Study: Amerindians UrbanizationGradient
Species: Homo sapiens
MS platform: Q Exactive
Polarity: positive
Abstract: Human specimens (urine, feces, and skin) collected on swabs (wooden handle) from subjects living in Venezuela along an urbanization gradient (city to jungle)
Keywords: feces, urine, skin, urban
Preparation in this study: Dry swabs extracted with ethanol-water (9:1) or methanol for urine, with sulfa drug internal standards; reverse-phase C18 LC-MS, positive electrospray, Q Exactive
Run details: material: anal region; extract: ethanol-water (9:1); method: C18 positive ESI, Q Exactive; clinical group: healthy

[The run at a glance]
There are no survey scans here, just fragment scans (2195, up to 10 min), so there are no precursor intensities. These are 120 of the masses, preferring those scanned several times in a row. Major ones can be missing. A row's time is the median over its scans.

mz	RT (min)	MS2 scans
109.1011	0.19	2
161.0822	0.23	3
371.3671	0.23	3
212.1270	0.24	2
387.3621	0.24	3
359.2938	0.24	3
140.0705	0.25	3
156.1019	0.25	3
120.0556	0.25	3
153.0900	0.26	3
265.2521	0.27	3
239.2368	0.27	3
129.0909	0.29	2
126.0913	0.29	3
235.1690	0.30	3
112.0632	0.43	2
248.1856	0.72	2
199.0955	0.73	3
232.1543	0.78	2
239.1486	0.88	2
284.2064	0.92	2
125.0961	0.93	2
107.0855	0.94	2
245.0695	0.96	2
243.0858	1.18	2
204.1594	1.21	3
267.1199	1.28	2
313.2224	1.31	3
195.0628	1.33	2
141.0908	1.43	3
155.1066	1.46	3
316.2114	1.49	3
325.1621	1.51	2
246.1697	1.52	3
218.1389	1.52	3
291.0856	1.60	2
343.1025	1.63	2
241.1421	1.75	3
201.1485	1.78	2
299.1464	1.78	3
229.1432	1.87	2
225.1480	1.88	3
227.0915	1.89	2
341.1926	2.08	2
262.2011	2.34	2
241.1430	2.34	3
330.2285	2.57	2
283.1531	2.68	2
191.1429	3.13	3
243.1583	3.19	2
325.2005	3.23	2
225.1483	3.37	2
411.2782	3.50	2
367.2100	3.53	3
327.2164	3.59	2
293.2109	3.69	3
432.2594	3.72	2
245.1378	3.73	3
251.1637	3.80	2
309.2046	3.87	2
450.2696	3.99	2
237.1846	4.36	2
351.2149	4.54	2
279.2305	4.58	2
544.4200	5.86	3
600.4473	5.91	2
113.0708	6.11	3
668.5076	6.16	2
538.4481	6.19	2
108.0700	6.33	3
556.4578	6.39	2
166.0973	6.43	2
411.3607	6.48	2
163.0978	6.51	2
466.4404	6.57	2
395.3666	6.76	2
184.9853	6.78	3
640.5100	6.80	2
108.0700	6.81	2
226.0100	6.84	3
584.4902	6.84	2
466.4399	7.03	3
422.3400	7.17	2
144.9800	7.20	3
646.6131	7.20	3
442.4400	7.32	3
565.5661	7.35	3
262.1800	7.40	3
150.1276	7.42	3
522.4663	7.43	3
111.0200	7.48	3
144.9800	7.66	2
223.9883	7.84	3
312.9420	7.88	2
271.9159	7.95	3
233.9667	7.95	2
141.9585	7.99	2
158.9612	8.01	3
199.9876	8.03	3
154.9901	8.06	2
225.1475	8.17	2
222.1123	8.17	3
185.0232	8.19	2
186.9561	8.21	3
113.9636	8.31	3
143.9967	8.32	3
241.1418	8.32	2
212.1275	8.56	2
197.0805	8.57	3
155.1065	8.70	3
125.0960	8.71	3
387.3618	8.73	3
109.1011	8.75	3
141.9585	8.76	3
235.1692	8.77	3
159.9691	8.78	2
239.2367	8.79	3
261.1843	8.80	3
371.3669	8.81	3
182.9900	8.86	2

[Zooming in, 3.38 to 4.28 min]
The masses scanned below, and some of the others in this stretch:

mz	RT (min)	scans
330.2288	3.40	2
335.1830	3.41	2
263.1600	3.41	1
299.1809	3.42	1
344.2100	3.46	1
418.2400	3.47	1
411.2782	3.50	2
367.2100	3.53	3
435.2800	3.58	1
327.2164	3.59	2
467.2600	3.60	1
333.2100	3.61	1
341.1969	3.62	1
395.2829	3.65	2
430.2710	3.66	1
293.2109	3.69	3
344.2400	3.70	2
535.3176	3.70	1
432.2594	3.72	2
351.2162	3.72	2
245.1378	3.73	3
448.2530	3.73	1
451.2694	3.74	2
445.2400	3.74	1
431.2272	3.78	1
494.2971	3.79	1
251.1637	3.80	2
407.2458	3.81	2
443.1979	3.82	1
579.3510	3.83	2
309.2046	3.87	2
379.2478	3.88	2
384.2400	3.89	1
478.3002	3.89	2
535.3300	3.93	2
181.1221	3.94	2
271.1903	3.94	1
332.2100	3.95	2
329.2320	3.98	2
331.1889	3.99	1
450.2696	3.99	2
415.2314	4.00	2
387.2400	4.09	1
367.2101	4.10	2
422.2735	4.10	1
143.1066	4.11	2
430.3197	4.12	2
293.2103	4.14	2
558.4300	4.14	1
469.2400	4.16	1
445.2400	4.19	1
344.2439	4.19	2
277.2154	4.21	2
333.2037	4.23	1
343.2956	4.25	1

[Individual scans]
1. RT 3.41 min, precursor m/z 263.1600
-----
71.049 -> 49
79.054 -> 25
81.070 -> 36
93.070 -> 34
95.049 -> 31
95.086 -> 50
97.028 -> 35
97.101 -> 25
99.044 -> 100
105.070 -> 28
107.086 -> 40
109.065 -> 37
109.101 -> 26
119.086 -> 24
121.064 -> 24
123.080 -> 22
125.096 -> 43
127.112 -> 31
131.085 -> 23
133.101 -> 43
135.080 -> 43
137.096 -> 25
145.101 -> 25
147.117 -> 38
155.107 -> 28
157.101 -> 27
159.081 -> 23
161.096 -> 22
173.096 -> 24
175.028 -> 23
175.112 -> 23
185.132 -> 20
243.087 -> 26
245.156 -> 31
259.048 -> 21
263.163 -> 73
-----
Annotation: Best ion formula, uncertain: C14H24NaO3+. Another ion of the same compound would help confirm this. Estimated probability 0.57.
Peaks:
  71.049 C4H7O+ (C10H17NaO2 lost)
  79.054 C6H7+ (C8H17NaO3 lost)
  81.070 C6H9+ (C8H15NaO3 lost)
  93.070 C7H9+ (C7H15NaO3 lost)
  95.049 C6H7O+ (C8H17NaO2 lost)
  95.086 C7H11+ (C7H13NaO3 lost)
  97.028 C5H5O2+ (C9H19NaO lost)
  97.101 C7H13+ (C7H11NaO3 lost)
  99.044 C5H7O2+ (C9H17NaO lost)
  105.070 C8H9+
  107.086 C8H11+ (C6H13NaO3 lost)
  109.065 C7H9O+ (C7H15NaO2 lost)
  109.101 C8H13+ (C6H11NaO3 lost)
  119.086 C9H11+
  121.064 C8H9O+
  127.112 C8H15O+ (C6H9NaO2 lost)
  131.085 C10H11+
  137.096 C9H13O+ (C5H11NaO2 lost)
  145.101 C11H13+
  147.117 C11H15+
  155.107 C9H15O2+ (C5H9NaO lost)
  157.101 C12H13+
  161.096 C11H13O+
  175.112 C12H15O+
  185.132 C14H17+
  263.163 precursor

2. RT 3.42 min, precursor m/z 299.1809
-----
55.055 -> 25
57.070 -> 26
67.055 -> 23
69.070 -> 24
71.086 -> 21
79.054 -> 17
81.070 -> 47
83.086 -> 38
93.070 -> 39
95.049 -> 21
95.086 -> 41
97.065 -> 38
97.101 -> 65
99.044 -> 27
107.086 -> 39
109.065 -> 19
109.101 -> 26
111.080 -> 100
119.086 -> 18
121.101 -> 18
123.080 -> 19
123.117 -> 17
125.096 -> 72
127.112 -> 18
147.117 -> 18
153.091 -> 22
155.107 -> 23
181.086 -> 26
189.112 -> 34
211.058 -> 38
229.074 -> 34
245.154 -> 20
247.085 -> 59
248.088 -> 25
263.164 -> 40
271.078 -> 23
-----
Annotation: By mass alone: 155.107 C9H15O2+, 147.117 C11H15+, 123.117 C9H15+, 119.086 C9H11+, 109.101 C8H13+, 107.086 C8H11+, 97.101 C7H13+, 95.086 C7H11+, 93.070 C7H9+, 83.086 C6H11+, 81.070 C6H9+, 79.054 C6H7+, 71.086 C5H11+, 69.070 C5H9+, 67.055 C5H7+, 57.070 C4H9+, 55.055 C4H7+.

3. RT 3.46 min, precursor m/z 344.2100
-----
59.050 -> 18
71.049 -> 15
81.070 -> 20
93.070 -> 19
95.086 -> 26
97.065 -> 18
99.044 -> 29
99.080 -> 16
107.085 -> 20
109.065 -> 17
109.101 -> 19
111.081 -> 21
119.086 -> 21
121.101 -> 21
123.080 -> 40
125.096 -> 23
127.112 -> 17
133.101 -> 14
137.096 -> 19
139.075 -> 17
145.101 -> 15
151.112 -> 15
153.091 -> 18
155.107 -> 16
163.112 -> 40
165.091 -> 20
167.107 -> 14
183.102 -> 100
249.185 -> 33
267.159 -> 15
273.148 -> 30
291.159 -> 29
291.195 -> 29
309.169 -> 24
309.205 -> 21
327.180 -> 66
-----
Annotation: By mass alone: 145.101 C11H13+, 119.086 C9H11+, 109.101 C8H13+, 107.085 C8H11+, 95.086 C7H11+, 93.070 C7H9+, 81.070 C6H9+, 71.049 C4H7O+, 59.050 C3H7O+.

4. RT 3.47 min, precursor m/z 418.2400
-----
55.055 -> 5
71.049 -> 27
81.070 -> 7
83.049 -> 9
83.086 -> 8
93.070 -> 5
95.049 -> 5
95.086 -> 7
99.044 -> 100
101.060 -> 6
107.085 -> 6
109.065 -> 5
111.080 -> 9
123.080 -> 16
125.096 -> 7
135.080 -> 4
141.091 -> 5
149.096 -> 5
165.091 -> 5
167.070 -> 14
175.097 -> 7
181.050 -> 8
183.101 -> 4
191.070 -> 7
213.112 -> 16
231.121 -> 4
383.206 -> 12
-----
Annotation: Ion C20H36NO8+, likely [M+NH4]+ of C20H32O8; structure open. Estimated probability 0.92.
Peaks:
  55.055 C4H7+
  71.049 C4H7O+
  81.070 C6H9+
  83.049 C5H7O+
  83.086 C6H11+
  93.070 C7H9+
  95.049 C6H7O+
  95.086 C7H11+
  99.044 C5H7O2+
  101.060 C5H9O2+
  107.085 C8H11+
  109.065 C7H9O+
  111.080 C7H11O+
  141.091 C8H13O2+
  149.096 C10H13O+
  165.091 C10H13O2+
  167.070 C9H11O3+
  175.097 C8H15O4+
  181.050 C9H9O4+
  183.101 C10H15O3+
  191.070 C11H11O3+
  213.112 C11H17O4+
  231.121 C11H19O5+ (C9H17NO3 lost)
  383.206 C20H31O7+ (H2O + NH3 lost)

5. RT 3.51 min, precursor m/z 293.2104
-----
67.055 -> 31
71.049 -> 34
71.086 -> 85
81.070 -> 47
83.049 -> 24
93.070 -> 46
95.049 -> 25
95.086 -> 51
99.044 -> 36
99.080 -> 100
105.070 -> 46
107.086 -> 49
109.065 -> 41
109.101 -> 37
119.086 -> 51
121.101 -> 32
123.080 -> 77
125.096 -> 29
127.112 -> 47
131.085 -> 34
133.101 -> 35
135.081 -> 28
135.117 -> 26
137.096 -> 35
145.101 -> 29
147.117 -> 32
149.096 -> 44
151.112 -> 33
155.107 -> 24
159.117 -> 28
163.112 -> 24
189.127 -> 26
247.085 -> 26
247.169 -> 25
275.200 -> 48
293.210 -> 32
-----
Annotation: Level 3: related to the [M+H-2H2O]+ ion of 8-hydroxy-8-(3-octyloxiran-2-yl)octanoic acid, CCCCCCCCC1OC1C(O)CCCCCCC(=O)O, with +O -H2 (+13.9793 Da). That gives C18H29O3+. Treat the relationship as a lead only.
Peaks:
  67.055 C5H7+
  71.049 C4H7O+
  71.086 C5H11+
  81.070 C6H9+
  83.049 C5H7O+
  93.070 C7H9+
  95.049 C6H7O+ (C12H22O2 lost)
  95.086 C7H11+ (C11H18O3 lost)
  99.044 C5H7O2+ (C13H22O lost)
  99.080 C6H11O+ (C12H18O2 lost)
  105.070 C8H9+ (C10H20O3 lost)
  107.086 C8H11+ (C10H18O3 lost)
  109.065 C7H9O+ (C11H20O2 lost)
  109.101 C8H13+ (C10H16O3 lost)
  119.086 C9H11+ (C9H18O3 lost)
  131.085 C10H11+ (C8H18O3 lost)
  135.117 C10H15+ (C8H14O3 lost)
  137.096 C9H13O+ (C9H16O2 lost)
  145.101 C11H13+ (C7H16O3 lost)
  147.117 C11H15+ (C7H14O3 lost)
  149.096 C10H13O+ (C8H16O2 lost)
  151.112 C10H15O+ (C8H14O2 lost)
  155.107 C9H15O2+ (C9H14O lost)
  159.117 C12H15+ (C6H14O3 lost)
  163.112 C11H15O+ (C7H14O2 lost)
  275.200 C18H27O2+ (H2O lost)
  293.210 precursor

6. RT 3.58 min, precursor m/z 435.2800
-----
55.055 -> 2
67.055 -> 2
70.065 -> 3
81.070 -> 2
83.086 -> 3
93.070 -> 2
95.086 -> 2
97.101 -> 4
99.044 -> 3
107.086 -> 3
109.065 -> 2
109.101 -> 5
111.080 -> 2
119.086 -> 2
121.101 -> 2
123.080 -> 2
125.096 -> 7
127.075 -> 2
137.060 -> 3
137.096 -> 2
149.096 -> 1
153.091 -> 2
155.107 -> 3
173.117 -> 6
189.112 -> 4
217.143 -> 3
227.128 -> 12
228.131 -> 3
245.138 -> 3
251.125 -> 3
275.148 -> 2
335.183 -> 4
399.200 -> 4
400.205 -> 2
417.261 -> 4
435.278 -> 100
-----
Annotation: By mass alone: 173.117 C9H17O3+, 149.096 C10H13O+, 137.096 C9H13O+, 119.086 C9H11+, 109.101 C8H13+, 109.065 C7H9O+, 107.086 C8H11+, 97.101 C7H13+, 95.086 C7H11+, 93.070 C7H9+, 83.086 C6H11+, 81.070 C6H9+, 70.065 C4H8N+, 67.055 C5H7+, 55.055 C4H7+.

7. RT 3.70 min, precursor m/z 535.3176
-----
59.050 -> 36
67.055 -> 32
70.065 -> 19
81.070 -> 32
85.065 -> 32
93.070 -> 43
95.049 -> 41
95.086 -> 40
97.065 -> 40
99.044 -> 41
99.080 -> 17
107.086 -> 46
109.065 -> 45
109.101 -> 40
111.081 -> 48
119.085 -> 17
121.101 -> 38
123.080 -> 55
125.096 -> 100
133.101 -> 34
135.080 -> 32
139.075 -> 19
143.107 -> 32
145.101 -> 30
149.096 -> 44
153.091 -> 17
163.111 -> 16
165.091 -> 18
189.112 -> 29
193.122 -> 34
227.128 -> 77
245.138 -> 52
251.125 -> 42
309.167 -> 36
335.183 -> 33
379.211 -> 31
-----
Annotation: By mass alone: 145.101 C11H13+, 143.107 C8H15O2+, 119.085 C9H11+, 109.101 C8H13+, 107.086 C8H11+, 97.065 C6H9O+, 95.086 C7H11+, 93.070 C7H9+, 85.065 C5H9O+, 81.070 C6H9+, 70.065 C4H8N+, 67.055 C5H7+, 59.050 C3H7O+.

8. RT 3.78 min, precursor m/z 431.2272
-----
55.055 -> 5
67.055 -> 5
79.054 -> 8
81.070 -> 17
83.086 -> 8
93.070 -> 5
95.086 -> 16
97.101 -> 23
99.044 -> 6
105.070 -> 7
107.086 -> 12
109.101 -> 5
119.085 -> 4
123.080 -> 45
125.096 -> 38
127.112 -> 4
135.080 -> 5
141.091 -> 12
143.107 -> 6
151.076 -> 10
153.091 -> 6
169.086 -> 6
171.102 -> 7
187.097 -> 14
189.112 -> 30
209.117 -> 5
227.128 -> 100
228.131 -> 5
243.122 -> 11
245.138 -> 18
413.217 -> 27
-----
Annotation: The ion is C21H35O9+. Estimated probability 0.96.
Peaks:
  55.055 C4H7+
  67.055 C5H7+
  79.054 C6H7+
  81.070 C6H9+
  83.086 C6H11+
  93.070 C7H9+
  95.086 C7H11+
  97.101 C7H13+
  99.044 C5H7O2+
  105.070 C8H9+
  107.086 C8H11+
  109.101 C8H13+
  119.085 C9H11+
  127.112 C8H15O+
  141.091 C8H13O2+
  143.107 C8H15O2+
  151.076 C9H11O2+
  153.091 C9H13O2+
  169.086 C9H13O3+
  171.102 C9H15O3+
  187.097 C9H15O4+
  189.112 C9H17O4+
  209.117 C12H17O3+
  227.128 C12H19O4+
  243.122 C12H19O5+ (C9H16O4 lost)
  245.138 C12H21O5+ (C9H14O4 lost)
  413.217 C21H33O8+ (H2O lost)

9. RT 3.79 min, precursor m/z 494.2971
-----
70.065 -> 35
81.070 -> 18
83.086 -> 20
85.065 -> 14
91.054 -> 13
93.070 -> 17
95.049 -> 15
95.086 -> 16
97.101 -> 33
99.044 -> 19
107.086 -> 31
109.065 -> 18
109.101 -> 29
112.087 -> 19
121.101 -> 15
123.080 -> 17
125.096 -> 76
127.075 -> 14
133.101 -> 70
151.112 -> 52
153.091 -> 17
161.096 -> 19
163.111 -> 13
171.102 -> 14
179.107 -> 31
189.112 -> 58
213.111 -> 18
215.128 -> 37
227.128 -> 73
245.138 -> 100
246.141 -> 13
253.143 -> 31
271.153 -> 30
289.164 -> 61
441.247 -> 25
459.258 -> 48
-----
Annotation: The ion is C23H44NO10+. Estimated probability 1.00.
Peaks:
  81.070 C6H9+
  83.086 C6H11+
  85.065 C5H9O+
  91.054 C7H7+
  93.070 C7H9+
  95.049 C6H7O+
  95.086 C7H11+
  97.101 C7H13+
  99.044 C5H7O2+
  107.086 C8H11+
  109.065 C7H9O+
  109.101 C8H13+
  127.075 C7H11O2+
  151.112 C10H15O+
  153.091 C9H13O2+
  161.096 C11H13O+
  163.111 C11H15O+
  171.102 C9H15O3+
  179.107 C11H15O2+
  189.112 C9H17O4+
  213.111 C11H17O4+
  215.128 C11H19O4+
  227.128 C12H19O4+
  245.138 C12H21O5+
  253.143 C14H21O4+
  271.153 C14H23O5+
  289.164 C14H25O6+
  441.247 C23H37O8+ (2 H2O + NH3 lost)
  459.258 C23H39O9+ (H2O + NH3 lost)

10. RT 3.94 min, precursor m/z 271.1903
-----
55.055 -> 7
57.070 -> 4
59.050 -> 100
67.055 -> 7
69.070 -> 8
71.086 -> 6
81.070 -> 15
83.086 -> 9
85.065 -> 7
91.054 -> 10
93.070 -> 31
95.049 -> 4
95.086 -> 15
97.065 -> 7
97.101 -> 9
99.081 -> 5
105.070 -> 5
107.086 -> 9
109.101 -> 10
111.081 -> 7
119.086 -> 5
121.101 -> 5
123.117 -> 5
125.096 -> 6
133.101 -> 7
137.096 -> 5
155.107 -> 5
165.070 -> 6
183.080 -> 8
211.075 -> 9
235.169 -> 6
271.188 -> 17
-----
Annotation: Ion C15H27O4+, likely [M+H]+ of C15H26O4; structure open. Estimated probability 0.91.
Peaks:
  55.055 C4H7+
  57.070 C4H9+
  59.050 C3H7O+
  67.055 C5H7+
  69.070 C5H9+
  71.086 C5H11+
  81.070 C6H9+ (C9H18O4 lost)
  83.086 C6H11+ (C9H16O4 lost)
  85.065 C5H9O+ (C10H18O3 lost)
  91.054 C7H7+
  93.070 C7H9+ (C8H18O4 lost)
  95.049 C6H7O+ (C9H20O3 lost)
  95.086 C7H11+ (C8H16O4 lost)
  97.065 C6H9O+ (C9H18O3 lost)
  97.101 C7H13+ (C8H14O4 lost)
  99.081 C6H11O+ (C9H16O3 lost)
  105.070 C8H9+
  107.086 C8H11+ (C7H16O4 lost)
  109.101 C8H13+ (C7H14O4 lost)
  111.081 C7H11O+ (C8H16O3 lost)
  119.086 C9H11+
  123.117 C9H15+ (C6H12O4 lost)
  137.096 C9H13O+ (C6H14O3 lost)
  155.107 C9H15O2+ (C6H12O2 lost)
  235.169 C15H23O2+ (2 H2O lost)
  271.188 precursor

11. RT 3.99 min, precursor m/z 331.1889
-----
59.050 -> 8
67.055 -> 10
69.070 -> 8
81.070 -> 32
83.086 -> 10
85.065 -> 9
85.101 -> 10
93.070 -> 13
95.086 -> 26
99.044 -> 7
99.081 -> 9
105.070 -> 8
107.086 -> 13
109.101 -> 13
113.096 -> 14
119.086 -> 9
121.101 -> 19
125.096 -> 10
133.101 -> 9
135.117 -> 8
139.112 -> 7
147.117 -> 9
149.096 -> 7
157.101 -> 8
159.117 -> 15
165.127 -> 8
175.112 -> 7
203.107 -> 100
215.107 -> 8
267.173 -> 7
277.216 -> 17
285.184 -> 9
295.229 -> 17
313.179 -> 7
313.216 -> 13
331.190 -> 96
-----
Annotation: [M+H]+ of C20H26O4; best candidate, uncertain: 15-Hydroxy-7-oxodehydroabietic acid, CC(C)(O)c1ccc2c(c1)C(=O)CC1C(C)(C(=O)O)CCCC21C. Estimated probability 0.57. Class: Prenol lipids.
Ranked candidates for C20H26O4 [M+H]+:
  0.57 15-Hydroxy-7-oxodehydroabietic acid, CC(C)(O)c1ccc2c(c1)C(=O)CC1C(C)(C(=O)O)CCCC21C
  0.43 none of these
Peaks:
  59.050 C3H7O+
  67.055 C5H7+
  69.070 C5H9+
  81.070 C6H9+
  83.086 C6H11+
  85.065 C5H9O+
  85.101 C6H13+
  93.070 C7H9+
  95.086 C7H11+
  99.044 C5H7O2+
  99.081 C6H11O+
  105.070 C8H9+
  107.086 C8H11+
  109.101 C8H13+
  113.096 C7H13O+
  119.086 C9H11+
  135.117 C10H15+ (C10H12O4 lost)
  139.112 C9H15O+ (C11H12O3 lost)
  147.117 C11H15+ (C9H12O4 lost)
  149.096 C10H13O+ (C10H14O3 lost)
  157.101 C12H13+ (C8H14O4 lost)
  159.117 C12H15+ (C8H12O4 lost)
  165.127 C11H17O+ (C9H10O3 lost)
  175.112 C12H15O+ (C8H12O3 lost)
  203.107 C13H15O2+ (C7H12O2 lost)
  215.107 C14H15O2+ (C6H12O2 lost)
  267.173 C19H23O+ (CH2O2 + H2O lost)
  285.184 C19H25O2+ (CH2O2 lost)
  313.179 C20H25O3+ (H2O lost)
  331.190 precursor

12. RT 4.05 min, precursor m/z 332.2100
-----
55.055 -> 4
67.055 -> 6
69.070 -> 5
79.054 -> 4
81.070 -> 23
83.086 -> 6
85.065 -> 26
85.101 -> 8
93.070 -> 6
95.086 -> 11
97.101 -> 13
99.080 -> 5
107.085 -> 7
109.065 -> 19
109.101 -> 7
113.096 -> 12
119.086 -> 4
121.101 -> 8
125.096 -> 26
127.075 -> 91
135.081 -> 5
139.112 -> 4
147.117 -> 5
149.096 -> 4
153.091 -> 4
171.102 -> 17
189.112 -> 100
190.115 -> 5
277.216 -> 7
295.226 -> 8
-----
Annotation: By mass alone: 147.117 C11H15+, 109.101 C8H13+, 107.085 C8H11+, 97.101 C7H13+, 95.086 C7H11+, 93.070 C7H9+, 85.101 C6H13+, 83.086 C6H11+, 81.070 C6H9+, 67.055 C5H7+.

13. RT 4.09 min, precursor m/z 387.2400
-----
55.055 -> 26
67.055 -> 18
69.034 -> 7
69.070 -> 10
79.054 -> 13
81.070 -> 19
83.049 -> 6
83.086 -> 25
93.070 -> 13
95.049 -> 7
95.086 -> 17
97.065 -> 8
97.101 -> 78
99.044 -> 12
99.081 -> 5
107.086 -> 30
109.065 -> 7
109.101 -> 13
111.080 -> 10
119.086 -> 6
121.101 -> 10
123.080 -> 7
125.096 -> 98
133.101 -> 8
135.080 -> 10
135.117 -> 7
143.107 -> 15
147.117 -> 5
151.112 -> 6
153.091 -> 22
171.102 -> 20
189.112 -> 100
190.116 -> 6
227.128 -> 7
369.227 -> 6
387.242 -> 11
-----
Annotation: Best ion formula, uncertain: C20H35O7+. Estimated probability 0.76.
Peaks:
  55.055 C4H7+
  67.055 C5H7+
  69.034 C4H5O+
  69.070 C5H9+
  79.054 C6H7+
  81.070 C6H9+
  83.049 C5H7O+
  83.086 C6H11+
  93.070 C7H9+
  95.049 C6H7O+
  95.086 C7H11+
  97.065 C6H9O+
  97.101 C7H13+
  99.044 C5H7O2+
  99.081 C6H11O+
  107.086 C8H11+
  109.065 C7H9O+
  109.101 C8H13+
  111.080 C7H11O+
  119.086 C9H11+
  135.117 C10H15+
  143.107 C8H15O2+
  147.117 C11H15+
  151.112 C10H15O+
  153.091 C9H13O2+
  171.102 C9H15O3+
  189.112 C9H17O4+ (C11H18O3 lost)
  227.128 C12H19O4+ (C8H16O3 lost)
  369.227 C20H33O6+ (H2O lost)
  387.242 precursor

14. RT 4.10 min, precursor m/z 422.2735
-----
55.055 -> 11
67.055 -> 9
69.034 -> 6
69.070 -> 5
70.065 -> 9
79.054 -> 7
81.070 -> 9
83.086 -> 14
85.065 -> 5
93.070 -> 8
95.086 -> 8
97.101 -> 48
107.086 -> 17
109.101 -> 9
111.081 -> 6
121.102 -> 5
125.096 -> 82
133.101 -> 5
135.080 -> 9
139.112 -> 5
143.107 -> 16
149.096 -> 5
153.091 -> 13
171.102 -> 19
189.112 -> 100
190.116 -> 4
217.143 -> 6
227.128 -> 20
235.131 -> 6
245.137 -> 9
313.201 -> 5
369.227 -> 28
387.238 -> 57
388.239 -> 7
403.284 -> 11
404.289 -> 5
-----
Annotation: Ion C20H40NO8+, likely [M+NH4]+ of C20H36O8; structure open. Estimated probability 0.99.
Peaks:
  55.055 C4H7+
  67.055 C5H7+
  69.034 C4H5O+
  69.070 C5H9+
  79.054 C6H7+
  81.070 C6H9+
  83.086 C6H11+
  85.065 C5H9O+
  93.070 C7H9+
  95.086 C7H11+
  97.101 C7H13+
  107.086 C8H11+
  109.101 C8H13+
  111.081 C7H11O+
  139.112 C9H15O+
  143.107 C8H15O2+
  149.096 C10H13O+
  153.091 C9H13O2+
  171.102 C9H15O3+
  189.112 C9H17O4+
  217.143 C11H21O4+
  227.128 C12H19O4+
  245.137 C12H21O5+ (C8H19NO3 lost)
  313.201 C17H29O5+
  369.227 C20H33O6+ (2 H2O + NH3 lost)
  387.238 C20H35O7+ (H2O + NH3 lost)

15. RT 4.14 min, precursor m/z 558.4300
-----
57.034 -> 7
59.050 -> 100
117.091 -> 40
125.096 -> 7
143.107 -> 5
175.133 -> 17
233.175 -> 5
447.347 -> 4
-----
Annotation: By mass alone: 59.050 C3H7O+, 57.034 C3H5O+.

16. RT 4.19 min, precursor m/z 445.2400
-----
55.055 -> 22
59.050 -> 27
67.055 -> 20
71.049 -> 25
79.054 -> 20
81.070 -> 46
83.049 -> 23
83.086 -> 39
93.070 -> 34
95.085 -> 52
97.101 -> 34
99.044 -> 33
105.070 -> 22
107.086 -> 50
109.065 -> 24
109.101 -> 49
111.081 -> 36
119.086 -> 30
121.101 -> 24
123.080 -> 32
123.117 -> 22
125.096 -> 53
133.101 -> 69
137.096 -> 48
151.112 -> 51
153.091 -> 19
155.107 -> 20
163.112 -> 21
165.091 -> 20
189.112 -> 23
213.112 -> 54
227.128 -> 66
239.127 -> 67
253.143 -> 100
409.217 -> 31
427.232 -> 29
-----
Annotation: The ion is C22H37O9+. Estimated probability 0.90.
Peaks:
  55.055 C4H7+
  59.050 C3H7O+
  67.055 C5H7+
  71.049 C4H7O+
  79.054 C6H7+
  81.070 C6H9+
  83.049 C5H7O+
  83.086 C6H11+
  93.070 C7H9+
  95.085 C7H11+
  97.101 C7H13+
  99.044 C5H7O2+
  105.070 C8H9+
  107.086 C8H11+
  109.065 C7H9O+
  109.101 C8H13+
  111.081 C7H11O+
  119.086 C9H11+
  123.117 C9H15+
  137.096 C9H13O+
  151.112 C10H15O+
  153.091 C9H13O2+
  155.107 C9H15O2+
  163.112 C11H15O+
  165.091 C10H13O2+
  189.112 C9H17O4+
  213.112 C11H17O4+
  227.128 C12H19O4+
  239.127 C13H19O4+
  253.143 C14H21O4+ (C8H16O5 lost)
  427.232 C22H35O8+ (H2O lost)

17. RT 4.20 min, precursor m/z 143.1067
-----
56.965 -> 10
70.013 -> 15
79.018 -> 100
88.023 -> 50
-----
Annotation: Best ion formula, uncertain: C8H15O2+. Another ion of the same compound would help confirm this. Much of the strong signal is not assigned to this ion.

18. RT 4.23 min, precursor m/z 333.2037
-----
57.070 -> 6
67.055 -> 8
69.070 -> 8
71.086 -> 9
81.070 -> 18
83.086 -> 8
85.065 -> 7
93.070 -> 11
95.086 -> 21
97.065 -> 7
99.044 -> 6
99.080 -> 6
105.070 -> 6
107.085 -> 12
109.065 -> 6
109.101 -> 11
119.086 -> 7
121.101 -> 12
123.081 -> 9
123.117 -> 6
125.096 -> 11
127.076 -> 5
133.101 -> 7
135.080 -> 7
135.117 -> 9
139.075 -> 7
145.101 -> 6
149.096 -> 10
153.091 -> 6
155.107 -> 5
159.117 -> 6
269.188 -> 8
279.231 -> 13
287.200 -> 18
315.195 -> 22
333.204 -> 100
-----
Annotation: The ion is C18H30NaO4+. Another ion of the same compound would help confirm this. Estimated probability 0.94.
Peaks:
  57.070 C4H9+
  67.055 C5H7+
  69.070 C5H9+
  71.086 C5H11+
  81.070 C6H9+
  83.086 C6H11+
  85.065 C5H9O+
  93.070 C7H9+
  95.086 C7H11+
  97.065 C6H9O+
  99.044 C5H7O2+
  99.080 C6H11O+
  105.070 C8H9+
  107.085 C8H11+
  109.065 C7H9O+
  109.101 C8H13+
  119.086 C9H11+
  123.117 C9H15+
  127.076 C7H11O2+
  135.117 C10H15+ (C8H15NaO4 lost)
  139.075 C8H11O2+ (C10H19NaO2 lost)
  145.101 C11H13+
  149.096 C10H13O+ (C8H17NaO3 lost)
  153.091 C9H13O2+ (C9H17NaO2 lost)
  155.107 C9H15O2+ (C9H15NaO2 lost)
  159.117 C12H15+
  269.188 C17H26NaO+ (CH2O2 + H2O lost)
  315.195 C18H28NaO3+ (H2O lost)
  333.204 precursor

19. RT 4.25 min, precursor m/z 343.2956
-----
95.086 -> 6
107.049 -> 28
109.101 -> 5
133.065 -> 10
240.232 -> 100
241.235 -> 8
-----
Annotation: Tentative: Lauramidopropyl betaine (C19H38N2O3, [M+H]+), CCCCCCCCCCCC(=O)NCCC[N+](C)(C)CC(=O)[O-], or a close isomer. Chain, branch and double-bond positions are not determined.
Peaks:
  95.086 C7H11+
  109.101 C8H13+
  240.232 C15H30NO+ (C4H9NO2 lost)

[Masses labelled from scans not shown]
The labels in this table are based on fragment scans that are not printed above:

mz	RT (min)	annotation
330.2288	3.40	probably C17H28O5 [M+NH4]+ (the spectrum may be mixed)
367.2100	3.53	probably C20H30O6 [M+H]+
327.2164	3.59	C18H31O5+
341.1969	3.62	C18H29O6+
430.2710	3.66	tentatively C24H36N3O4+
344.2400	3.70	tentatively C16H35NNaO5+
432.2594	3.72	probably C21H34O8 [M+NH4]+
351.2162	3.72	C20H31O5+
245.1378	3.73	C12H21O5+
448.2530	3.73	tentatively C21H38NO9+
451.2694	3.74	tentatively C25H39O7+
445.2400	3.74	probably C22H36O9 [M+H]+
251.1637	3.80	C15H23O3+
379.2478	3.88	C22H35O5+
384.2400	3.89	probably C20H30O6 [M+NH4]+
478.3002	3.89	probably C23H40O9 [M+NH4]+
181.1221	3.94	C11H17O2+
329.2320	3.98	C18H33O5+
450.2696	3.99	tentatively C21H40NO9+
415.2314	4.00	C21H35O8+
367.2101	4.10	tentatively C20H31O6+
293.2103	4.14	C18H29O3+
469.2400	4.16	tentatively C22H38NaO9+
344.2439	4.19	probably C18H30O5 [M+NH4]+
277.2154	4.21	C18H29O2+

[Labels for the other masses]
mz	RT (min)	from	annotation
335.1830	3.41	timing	probably [M+Na]+ of the molecule that gives 330.2288 (C17H28O5)
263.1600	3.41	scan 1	tentatively C14H24NaO3+
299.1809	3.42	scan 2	not assigned
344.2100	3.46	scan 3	not assigned
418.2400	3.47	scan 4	probably C20H32O8 [M+NH4]+
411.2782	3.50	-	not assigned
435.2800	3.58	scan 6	not assigned
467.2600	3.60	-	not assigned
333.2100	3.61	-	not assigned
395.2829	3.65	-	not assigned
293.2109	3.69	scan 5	C18H29O3+
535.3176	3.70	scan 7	not assigned
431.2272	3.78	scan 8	C21H35O9+
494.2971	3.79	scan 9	C23H44NO10+
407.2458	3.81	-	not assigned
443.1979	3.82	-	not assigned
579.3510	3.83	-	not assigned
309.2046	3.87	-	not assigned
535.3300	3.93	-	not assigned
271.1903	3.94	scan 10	probably C15H26O4 [M+H]+
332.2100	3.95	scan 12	not assigned
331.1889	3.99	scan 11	tentatively 15-Hydroxy-7-oxodehydroabietic acid, C20H26O4 [M+H]+
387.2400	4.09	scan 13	tentatively C20H35O7+
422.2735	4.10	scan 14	probably C20H36O8 [M+NH4]+
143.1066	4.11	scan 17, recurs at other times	tentatively C8H15O2+ (the spectrum may be mixed) (perhaps background, or a peak's tail)
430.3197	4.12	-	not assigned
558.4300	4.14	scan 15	not assigned
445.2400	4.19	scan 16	C22H37O9+
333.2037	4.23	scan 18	probably C18H30NaO4+
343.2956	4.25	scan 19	tentatively Lauramidopropyl betaine or an isomer, C19H38N2O3 [M+H]+, usually a lab contaminant

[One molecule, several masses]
- At 3.40 min, 2 masses probably come from one molecule, C17H28O5: 330.2288 [M+NH4]+ and 335.1830 [M+Na]+.